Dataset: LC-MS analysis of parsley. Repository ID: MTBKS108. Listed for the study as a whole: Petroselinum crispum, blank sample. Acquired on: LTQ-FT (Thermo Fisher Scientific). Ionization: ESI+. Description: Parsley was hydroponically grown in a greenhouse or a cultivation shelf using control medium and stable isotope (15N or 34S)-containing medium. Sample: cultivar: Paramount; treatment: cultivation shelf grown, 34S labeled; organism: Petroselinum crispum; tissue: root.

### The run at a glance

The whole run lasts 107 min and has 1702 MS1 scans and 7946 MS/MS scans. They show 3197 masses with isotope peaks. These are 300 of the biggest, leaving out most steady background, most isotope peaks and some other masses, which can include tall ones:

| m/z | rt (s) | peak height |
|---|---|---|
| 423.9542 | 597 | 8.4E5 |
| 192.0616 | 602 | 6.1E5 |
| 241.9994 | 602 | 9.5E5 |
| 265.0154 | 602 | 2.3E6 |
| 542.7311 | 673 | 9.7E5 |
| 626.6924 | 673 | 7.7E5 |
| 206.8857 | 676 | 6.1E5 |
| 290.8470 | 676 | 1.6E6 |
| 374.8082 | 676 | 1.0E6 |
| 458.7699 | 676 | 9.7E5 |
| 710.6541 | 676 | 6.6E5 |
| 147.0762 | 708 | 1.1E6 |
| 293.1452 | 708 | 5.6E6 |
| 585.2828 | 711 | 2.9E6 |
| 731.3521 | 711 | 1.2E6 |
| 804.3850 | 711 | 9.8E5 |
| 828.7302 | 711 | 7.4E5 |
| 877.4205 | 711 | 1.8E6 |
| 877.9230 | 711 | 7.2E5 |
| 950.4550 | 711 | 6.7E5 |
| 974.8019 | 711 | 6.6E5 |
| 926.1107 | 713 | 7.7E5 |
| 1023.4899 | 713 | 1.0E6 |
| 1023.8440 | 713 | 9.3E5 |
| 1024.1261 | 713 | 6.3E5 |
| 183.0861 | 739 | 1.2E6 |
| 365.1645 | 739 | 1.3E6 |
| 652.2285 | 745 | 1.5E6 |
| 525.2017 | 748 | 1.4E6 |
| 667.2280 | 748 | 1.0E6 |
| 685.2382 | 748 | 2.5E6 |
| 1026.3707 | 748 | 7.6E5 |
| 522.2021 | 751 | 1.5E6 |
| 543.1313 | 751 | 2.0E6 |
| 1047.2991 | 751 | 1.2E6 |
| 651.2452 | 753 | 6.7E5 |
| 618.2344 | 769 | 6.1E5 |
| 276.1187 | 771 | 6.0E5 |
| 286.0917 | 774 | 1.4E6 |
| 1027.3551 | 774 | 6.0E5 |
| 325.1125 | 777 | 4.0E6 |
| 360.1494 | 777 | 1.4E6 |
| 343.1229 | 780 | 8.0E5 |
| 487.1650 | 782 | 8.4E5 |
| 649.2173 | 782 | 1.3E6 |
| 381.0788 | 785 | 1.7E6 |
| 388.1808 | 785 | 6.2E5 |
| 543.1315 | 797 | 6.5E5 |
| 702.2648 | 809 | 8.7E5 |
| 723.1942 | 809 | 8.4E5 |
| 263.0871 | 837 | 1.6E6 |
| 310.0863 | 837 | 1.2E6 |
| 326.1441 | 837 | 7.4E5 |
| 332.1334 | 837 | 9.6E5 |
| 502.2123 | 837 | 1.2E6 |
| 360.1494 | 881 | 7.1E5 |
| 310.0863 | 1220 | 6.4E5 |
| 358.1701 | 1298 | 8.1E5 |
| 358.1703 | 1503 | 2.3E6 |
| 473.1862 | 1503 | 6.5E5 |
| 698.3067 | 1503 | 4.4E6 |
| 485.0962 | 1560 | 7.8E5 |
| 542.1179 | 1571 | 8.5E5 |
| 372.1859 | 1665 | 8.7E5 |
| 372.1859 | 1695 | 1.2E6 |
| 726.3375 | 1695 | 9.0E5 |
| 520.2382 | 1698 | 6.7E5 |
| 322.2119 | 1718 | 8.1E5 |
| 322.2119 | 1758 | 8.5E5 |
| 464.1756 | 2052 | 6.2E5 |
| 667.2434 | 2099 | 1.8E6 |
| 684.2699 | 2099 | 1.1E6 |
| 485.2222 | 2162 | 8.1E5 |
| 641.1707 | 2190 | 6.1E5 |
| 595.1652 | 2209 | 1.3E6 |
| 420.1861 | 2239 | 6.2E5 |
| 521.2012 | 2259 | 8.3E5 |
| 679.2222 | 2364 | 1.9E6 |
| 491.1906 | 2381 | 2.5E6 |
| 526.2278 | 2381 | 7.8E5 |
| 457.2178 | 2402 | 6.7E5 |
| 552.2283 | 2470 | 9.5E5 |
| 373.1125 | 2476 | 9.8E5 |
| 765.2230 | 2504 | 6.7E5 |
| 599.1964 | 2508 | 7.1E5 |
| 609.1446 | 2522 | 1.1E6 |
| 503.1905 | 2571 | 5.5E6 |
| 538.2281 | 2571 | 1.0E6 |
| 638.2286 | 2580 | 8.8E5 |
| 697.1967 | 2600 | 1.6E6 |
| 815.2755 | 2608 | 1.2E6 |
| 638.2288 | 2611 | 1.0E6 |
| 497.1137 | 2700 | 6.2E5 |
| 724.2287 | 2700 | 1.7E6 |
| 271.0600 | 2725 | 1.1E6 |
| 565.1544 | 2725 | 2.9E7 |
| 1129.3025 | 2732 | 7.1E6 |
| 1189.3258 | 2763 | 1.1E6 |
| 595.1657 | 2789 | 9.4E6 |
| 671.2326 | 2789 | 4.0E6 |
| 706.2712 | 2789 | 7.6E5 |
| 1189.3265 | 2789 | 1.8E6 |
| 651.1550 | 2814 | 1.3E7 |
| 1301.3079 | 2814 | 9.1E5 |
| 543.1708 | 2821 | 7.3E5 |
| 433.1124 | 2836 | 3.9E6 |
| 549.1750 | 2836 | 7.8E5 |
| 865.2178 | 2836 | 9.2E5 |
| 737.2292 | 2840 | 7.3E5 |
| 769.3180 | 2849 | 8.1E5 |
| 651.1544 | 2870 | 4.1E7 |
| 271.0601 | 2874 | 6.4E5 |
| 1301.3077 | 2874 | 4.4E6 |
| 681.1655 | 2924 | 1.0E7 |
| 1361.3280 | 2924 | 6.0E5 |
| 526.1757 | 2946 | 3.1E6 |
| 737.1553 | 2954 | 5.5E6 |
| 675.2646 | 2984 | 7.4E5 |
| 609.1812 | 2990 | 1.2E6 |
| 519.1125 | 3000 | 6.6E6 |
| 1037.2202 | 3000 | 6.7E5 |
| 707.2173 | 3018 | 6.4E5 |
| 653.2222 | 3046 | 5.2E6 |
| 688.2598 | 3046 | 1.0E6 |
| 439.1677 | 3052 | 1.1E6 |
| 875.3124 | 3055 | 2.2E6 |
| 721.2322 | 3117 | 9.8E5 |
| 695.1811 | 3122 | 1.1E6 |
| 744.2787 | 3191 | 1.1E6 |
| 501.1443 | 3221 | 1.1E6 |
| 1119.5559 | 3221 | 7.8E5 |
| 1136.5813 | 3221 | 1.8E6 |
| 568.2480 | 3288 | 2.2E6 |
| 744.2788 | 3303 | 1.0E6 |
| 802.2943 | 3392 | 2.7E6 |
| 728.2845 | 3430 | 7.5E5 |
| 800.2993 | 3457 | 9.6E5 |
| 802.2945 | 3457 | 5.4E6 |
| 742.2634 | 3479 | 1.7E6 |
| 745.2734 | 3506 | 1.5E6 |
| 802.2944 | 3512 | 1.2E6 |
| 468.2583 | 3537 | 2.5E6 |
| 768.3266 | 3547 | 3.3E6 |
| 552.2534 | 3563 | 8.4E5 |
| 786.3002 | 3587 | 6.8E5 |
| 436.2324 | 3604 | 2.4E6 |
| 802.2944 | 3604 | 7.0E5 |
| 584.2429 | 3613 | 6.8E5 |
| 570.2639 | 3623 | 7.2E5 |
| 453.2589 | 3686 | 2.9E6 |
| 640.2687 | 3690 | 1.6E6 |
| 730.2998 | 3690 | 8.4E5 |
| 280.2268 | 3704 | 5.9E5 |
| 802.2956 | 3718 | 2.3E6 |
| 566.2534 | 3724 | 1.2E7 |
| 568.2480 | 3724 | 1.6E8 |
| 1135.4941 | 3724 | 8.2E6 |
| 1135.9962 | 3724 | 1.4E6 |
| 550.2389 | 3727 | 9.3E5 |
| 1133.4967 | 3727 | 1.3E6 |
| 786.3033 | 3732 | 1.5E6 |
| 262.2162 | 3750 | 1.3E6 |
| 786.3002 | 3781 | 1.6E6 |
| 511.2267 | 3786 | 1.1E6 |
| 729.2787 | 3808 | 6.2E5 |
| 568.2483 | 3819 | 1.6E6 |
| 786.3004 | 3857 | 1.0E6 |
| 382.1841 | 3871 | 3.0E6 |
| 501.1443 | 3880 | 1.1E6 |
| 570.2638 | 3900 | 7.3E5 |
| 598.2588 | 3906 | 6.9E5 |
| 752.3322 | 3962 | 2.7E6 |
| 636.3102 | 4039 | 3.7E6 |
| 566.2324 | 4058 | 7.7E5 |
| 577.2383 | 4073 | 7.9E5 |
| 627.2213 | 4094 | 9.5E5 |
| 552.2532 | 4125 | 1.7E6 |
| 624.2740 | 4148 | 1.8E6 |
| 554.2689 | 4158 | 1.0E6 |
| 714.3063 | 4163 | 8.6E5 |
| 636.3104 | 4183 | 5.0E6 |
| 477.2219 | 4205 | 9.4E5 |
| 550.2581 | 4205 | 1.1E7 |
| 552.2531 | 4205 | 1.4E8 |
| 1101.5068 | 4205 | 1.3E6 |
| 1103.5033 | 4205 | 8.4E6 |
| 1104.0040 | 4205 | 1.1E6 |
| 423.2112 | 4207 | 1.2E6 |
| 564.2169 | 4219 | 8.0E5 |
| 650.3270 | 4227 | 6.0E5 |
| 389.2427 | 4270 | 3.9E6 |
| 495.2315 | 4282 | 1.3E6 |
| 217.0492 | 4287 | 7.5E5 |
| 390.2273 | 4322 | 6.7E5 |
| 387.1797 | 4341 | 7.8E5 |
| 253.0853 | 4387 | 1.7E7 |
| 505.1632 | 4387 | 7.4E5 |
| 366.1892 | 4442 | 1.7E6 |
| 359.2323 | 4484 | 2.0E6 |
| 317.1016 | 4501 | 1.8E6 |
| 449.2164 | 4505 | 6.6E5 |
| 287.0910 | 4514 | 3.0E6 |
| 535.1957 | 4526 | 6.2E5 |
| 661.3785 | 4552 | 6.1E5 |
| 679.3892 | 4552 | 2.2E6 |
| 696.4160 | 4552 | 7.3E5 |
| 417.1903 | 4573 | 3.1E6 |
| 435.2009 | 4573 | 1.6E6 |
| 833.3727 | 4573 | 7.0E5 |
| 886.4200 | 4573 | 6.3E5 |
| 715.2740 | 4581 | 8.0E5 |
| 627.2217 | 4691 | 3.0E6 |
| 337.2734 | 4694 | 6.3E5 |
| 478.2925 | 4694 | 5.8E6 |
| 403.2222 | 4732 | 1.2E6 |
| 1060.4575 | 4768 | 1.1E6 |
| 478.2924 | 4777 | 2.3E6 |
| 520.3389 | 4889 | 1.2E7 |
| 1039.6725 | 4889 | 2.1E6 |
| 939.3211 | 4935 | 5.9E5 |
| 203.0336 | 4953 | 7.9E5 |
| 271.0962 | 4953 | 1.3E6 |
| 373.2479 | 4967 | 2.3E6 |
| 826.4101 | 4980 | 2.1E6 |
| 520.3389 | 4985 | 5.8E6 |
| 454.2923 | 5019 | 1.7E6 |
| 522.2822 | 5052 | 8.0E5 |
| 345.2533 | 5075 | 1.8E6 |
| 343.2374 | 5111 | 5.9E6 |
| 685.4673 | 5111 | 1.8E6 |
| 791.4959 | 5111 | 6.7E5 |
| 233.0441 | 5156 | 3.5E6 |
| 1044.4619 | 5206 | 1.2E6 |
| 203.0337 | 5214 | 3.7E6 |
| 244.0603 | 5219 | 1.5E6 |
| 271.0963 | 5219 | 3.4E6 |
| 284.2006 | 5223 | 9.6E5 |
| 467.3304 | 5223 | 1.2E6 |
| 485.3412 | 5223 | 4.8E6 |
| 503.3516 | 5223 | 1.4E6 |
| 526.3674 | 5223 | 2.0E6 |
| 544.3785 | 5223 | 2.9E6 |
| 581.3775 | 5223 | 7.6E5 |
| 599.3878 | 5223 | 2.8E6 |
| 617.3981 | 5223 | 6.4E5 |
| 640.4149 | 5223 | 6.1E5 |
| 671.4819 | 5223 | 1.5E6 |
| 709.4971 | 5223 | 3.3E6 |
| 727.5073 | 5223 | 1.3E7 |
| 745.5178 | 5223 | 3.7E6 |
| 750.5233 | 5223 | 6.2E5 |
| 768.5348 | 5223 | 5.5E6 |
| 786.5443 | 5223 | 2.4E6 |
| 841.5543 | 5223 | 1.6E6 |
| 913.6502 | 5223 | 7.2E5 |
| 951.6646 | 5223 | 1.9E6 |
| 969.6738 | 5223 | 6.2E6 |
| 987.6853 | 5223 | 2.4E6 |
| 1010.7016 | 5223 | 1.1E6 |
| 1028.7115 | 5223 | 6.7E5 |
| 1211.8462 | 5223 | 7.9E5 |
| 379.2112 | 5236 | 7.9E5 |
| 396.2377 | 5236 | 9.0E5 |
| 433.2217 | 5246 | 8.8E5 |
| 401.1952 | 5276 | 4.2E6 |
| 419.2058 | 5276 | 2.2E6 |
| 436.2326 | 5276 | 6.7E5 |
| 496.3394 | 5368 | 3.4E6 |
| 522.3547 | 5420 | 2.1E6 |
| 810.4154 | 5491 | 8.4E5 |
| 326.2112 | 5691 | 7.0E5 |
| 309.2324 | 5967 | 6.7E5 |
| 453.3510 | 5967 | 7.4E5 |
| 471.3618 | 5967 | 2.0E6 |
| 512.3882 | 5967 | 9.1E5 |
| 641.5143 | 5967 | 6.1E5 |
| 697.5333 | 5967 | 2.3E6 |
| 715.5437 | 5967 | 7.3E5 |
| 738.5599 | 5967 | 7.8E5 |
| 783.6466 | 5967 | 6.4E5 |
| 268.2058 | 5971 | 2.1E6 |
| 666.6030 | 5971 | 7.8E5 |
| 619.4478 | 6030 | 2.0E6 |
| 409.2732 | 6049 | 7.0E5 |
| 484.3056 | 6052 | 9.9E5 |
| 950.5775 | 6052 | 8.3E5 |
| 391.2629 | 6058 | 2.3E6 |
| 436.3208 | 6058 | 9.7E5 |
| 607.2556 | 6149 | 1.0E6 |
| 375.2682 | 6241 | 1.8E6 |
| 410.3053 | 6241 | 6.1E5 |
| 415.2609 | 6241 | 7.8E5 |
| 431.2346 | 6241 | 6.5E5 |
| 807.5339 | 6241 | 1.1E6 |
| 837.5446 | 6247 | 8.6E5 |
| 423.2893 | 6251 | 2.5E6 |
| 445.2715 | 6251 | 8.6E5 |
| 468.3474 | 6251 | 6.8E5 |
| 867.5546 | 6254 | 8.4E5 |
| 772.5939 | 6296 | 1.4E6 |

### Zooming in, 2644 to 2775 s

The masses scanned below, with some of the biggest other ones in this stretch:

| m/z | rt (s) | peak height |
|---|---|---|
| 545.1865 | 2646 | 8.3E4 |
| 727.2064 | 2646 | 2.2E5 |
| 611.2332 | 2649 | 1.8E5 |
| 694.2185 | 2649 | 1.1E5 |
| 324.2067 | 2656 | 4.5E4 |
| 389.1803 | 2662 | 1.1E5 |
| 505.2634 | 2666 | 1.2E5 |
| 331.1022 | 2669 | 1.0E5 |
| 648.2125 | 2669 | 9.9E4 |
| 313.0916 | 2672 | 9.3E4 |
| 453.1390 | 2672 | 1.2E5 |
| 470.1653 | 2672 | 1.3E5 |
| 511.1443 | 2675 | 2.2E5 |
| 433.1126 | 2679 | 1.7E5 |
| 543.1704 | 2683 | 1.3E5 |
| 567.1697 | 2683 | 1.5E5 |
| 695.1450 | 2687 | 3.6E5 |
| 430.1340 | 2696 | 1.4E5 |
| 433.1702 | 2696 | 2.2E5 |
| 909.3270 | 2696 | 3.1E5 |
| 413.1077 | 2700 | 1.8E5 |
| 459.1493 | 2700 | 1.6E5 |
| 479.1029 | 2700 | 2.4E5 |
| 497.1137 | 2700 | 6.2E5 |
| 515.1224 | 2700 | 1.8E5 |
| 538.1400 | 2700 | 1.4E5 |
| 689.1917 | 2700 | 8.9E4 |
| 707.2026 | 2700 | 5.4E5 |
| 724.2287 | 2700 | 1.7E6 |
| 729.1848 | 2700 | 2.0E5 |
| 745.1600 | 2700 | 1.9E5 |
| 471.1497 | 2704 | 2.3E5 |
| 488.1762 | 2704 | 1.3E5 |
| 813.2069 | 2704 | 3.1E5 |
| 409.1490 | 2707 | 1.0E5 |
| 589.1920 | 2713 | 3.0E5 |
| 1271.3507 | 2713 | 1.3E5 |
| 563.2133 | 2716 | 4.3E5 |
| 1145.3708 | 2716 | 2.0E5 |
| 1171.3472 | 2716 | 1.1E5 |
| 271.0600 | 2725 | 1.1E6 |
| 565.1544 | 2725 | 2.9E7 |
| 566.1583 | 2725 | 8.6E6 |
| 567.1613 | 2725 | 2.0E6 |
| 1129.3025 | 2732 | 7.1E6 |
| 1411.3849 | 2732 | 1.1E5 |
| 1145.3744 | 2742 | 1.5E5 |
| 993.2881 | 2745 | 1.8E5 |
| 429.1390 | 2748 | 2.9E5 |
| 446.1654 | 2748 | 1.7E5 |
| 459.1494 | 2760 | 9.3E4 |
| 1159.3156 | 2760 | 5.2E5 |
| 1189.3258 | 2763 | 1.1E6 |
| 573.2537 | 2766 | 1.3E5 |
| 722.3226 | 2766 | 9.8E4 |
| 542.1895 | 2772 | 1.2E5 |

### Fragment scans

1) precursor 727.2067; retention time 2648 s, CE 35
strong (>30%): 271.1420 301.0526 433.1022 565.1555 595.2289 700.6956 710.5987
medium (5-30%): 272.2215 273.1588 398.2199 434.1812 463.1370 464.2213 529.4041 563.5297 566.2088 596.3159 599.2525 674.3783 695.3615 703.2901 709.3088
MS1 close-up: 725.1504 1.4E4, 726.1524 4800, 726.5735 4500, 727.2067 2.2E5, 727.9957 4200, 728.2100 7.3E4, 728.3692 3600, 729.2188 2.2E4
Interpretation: Losses from the precursor: C6H10O5 to 565.1555. Formula candidates: C24H43N2O21S+, score 0.32.

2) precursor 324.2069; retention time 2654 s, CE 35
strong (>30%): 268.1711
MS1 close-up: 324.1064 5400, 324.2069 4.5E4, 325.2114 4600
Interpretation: Ion formula C20H26N3O+; adduct and structure open. This scan alone may not settle the call.

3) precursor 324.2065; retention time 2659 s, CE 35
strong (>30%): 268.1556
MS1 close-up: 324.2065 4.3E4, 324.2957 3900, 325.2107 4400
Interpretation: Ion formula C20H26N3O+; adduct and structure open. This scan alone may not settle the call.

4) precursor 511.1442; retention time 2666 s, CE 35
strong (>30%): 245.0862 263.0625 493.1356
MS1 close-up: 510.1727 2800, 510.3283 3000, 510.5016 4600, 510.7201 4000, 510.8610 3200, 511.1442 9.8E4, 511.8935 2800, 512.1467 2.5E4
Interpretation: Formula only (level 4): ion C23H18F3N8O3+; adduct uncertain.
Assigned peaks:
  493.1356: C23H16F3N8O2+

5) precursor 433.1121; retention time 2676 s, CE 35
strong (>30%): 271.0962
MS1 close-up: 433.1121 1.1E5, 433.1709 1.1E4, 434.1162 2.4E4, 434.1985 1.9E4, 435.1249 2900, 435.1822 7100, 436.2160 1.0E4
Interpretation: Ion formula probably C21H21O10+. This scan alone may not settle the call.
Assigned peaks:
  271.0962: C16H15O4+

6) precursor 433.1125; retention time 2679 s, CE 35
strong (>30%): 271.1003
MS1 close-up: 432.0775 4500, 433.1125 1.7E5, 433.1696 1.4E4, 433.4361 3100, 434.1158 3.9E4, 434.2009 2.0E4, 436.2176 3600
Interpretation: Ion formula probably C21H21O10+. This scan alone may not settle the call.

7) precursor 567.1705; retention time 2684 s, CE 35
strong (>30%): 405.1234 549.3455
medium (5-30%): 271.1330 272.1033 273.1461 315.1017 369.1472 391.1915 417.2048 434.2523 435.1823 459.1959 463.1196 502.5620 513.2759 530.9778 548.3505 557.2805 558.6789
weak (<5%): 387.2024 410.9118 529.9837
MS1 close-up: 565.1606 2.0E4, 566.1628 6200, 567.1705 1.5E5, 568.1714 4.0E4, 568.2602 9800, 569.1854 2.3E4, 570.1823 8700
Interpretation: Ion formula probably C26H31O14+.

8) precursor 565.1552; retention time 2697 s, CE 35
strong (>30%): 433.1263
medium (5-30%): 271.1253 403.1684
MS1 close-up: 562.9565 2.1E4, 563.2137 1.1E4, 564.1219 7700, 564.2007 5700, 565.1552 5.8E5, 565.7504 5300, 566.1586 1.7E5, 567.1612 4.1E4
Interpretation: Ion formula probably C26H29O14+. This scan alone may not settle the call.
Assigned peaks:
  433.1263: C25H21O7+

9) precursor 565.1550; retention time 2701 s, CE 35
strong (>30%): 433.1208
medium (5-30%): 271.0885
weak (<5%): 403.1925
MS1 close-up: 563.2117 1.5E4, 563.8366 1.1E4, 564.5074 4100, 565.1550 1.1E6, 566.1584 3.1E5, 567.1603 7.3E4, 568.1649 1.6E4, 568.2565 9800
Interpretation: Ion formula probably C26H29O14+. This scan alone may not settle the call. Much of the strong signal is not assigned to this ion.

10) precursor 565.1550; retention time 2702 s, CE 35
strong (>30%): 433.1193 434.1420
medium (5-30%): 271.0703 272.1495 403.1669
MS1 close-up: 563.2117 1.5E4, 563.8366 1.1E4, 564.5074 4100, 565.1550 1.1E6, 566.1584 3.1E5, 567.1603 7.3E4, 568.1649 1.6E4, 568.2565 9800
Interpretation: Ion formula probably C26H29O14+. This scan alone may not settle the call. Much of the strong signal is not assigned to this ion.

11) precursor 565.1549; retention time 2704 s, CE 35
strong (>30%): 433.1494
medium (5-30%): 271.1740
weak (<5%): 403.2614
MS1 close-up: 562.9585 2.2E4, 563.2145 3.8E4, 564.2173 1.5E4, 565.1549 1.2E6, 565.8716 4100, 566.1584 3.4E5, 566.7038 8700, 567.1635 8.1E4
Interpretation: Ion formula C26H29O14+; adduct and structure open. This scan alone may not settle the call.
Assigned peaks:
  433.1494: C22H25O9+

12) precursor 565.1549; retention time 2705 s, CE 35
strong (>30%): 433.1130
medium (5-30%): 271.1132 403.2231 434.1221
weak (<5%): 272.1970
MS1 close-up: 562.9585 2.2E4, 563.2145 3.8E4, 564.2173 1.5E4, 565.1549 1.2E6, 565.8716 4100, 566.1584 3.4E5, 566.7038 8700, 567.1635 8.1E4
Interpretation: Ion formula C26H29O14+; adduct and structure open. Class: Flavonoids.
Assigned peaks:
  433.1130: C21H21O10+
  434.1221: C21H22O10+•

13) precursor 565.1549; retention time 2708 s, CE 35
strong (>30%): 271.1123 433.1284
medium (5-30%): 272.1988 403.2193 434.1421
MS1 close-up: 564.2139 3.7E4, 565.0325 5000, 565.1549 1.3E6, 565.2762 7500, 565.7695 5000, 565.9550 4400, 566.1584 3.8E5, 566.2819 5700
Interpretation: Ion formula probably C26H29O14+.
Assigned peaks:
  271.1123: C20H15O+
  433.1284: C25H21O7+
Ranked candidates for C26H28O14 [M+H]+:
  Schaftoside, O=c1cc(-c2ccc(O)cc2)oc2c(C3OCC(O)C(O)C3O)c(O)c(C3OC(CO)C(O)C(O)C3O)c(O)c12, p=0.26
  O=c1cc(-c2ccc(O)cc2)oc2cc(OC3OC(COC4OCC(O)(CO)C4O)C(O)C(O)C3O)cc(O)c12, p=0.03
  Apiin, O=c1cc(-c2ccc(O)cc2)oc2cc(OC3OC(CO)C(O)C(O)C3OC3OCC(O)(CO)C3O)cc(O)c12, p=0.03
  something else, p=0.68

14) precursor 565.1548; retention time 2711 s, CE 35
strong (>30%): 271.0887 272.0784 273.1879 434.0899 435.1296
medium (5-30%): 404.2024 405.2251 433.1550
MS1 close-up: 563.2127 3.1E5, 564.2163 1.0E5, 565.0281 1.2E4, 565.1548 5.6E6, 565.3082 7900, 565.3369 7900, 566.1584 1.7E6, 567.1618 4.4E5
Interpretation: Ion formula probably C26H29O14+. This scan alone may not settle the call. Much of the strong signal is not assigned to this ion.

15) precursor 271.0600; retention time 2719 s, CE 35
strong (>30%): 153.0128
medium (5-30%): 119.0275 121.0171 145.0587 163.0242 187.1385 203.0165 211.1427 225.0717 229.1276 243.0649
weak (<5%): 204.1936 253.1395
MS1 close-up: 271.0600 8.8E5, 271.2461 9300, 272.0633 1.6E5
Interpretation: Ion formula probably C15H11O5+. Much of the strong signal is not assigned to this ion.

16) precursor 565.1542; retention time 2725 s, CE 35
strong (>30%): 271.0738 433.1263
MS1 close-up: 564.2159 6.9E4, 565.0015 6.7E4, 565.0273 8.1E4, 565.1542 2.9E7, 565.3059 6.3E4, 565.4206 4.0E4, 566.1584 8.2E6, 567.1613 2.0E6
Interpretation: Ion formula probably C26H29O14+. This scan alone may not settle the call.

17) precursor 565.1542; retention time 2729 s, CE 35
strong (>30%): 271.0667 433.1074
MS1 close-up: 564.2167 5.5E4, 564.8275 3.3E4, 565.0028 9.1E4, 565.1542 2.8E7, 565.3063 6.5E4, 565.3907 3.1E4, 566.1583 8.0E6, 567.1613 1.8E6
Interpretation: Ion formula C26H29O14+; adduct and structure open.
Assigned peaks:
  271.0667: C8H15O10+
Ranked candidates for C26H28O14 [M+H]+:
  Apiin, O=c1cc(-c2ccc(O)cc2)oc2cc(OC3OC(CO)C(O)C(O)C3OC3OCC(O)(CO)C3O)cc(O)c12, p=0.26
  something else, p=0.74

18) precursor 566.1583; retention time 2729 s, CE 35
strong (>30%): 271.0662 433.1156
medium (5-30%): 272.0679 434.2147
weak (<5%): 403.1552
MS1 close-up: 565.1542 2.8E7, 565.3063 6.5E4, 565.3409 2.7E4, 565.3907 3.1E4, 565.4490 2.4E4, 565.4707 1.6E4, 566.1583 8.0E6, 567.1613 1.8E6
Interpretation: Ion formula probably C26H29O14+. The selected precursor is its M+1 isotope peak.

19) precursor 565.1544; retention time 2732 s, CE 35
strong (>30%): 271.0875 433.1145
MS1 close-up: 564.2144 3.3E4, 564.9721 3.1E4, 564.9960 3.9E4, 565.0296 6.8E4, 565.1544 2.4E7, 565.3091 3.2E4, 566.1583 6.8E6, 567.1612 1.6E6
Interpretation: Ion formula probably C26H29O14+. This scan alone may not settle the call. Much of the strong signal is not assigned to this ion.

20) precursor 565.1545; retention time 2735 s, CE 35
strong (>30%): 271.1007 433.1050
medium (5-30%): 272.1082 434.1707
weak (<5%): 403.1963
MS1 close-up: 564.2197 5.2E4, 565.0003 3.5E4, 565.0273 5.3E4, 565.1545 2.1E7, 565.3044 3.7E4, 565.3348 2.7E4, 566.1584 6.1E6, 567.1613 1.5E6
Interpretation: Ion formula C26H29O14+; adduct and structure open. This scan alone may not settle the call.

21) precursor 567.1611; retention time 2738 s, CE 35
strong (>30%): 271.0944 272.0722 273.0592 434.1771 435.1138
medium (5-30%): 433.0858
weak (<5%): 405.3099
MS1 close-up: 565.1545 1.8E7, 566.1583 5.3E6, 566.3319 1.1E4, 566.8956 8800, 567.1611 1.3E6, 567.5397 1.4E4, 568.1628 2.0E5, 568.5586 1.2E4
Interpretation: Ion formula probably C26H29O14+. The selected precursor is its M+2 isotope peak.

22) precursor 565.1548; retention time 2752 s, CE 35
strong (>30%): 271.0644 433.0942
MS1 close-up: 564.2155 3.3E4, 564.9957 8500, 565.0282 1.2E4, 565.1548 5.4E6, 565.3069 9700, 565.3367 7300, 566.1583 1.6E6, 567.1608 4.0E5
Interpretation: Ion formula C26H29O14+; adduct and structure open. This scan alone may not settle the call.

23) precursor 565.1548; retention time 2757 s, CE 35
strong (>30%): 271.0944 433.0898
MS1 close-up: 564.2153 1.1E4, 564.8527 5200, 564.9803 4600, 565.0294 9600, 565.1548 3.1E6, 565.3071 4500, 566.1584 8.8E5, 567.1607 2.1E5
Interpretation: Ion formula C26H29O14+; adduct and structure open. This scan alone may not settle the call.

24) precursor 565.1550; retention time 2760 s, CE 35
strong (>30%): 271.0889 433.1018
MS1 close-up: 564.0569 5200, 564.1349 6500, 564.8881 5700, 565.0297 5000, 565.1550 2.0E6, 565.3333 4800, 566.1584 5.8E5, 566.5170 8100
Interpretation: Ion formula C26H29O14+; adduct and structure open. This scan alone may not settle the call. Much of the strong signal is not assigned to this ion.

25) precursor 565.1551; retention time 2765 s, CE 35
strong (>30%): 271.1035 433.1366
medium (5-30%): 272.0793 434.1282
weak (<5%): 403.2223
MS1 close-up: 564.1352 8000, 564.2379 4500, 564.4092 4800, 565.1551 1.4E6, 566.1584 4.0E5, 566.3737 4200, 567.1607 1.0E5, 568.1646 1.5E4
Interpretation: Ion formula probably C26H29O14+. This scan alone may not settle the call.
Assigned peaks:
  271.1035: C9H19O9+

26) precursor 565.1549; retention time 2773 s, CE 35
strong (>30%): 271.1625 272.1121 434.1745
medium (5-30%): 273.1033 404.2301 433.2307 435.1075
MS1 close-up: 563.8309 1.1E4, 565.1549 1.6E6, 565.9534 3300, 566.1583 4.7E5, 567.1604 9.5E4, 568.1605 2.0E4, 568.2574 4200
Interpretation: Ion formula probably C26H29O14+. This scan alone may not settle the call. Much of the strong signal is not assigned to this ion.

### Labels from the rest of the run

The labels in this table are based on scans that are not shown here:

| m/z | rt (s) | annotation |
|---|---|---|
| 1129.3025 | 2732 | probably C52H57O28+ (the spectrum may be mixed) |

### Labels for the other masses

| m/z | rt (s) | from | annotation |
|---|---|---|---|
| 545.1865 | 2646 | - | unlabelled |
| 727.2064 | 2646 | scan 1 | unlabelled |
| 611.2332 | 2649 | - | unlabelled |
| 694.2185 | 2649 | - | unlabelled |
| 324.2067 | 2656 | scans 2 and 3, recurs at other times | probably C20H26N3O+ (perhaps background, or a peak's tail) |
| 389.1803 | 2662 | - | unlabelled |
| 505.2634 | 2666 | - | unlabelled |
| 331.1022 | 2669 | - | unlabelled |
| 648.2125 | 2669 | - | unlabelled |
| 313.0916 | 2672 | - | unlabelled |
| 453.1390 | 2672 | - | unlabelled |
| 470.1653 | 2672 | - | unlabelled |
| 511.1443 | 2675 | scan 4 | C23H18F3N8O3+ |
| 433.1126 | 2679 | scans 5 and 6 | tentatively C21H21O10+ |
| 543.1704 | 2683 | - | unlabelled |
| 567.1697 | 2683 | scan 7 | tentatively C26H31O14+ |
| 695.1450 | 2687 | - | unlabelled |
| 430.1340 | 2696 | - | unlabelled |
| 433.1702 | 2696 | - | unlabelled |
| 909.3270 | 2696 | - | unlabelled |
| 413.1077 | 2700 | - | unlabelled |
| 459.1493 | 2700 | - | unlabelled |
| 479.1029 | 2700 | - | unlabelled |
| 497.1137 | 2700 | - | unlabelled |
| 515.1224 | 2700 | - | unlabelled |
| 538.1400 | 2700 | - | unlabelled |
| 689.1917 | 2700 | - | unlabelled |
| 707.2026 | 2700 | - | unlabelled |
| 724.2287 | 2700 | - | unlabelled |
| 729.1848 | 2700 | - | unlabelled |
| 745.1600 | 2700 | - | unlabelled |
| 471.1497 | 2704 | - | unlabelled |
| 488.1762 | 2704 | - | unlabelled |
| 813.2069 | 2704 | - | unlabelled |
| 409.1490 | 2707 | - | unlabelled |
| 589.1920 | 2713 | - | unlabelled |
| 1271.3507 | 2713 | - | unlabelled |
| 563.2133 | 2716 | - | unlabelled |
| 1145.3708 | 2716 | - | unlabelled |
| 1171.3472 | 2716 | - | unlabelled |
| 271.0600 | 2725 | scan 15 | tentatively C15H11O5+ (the spectrum may be mixed) |
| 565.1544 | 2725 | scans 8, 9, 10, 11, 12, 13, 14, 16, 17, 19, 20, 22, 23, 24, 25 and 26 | tentatively C26H29O14+ |
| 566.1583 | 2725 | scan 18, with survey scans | probably an isotope peak of 565.1544 |
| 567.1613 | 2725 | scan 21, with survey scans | probably an isotope peak of 565.1544 |
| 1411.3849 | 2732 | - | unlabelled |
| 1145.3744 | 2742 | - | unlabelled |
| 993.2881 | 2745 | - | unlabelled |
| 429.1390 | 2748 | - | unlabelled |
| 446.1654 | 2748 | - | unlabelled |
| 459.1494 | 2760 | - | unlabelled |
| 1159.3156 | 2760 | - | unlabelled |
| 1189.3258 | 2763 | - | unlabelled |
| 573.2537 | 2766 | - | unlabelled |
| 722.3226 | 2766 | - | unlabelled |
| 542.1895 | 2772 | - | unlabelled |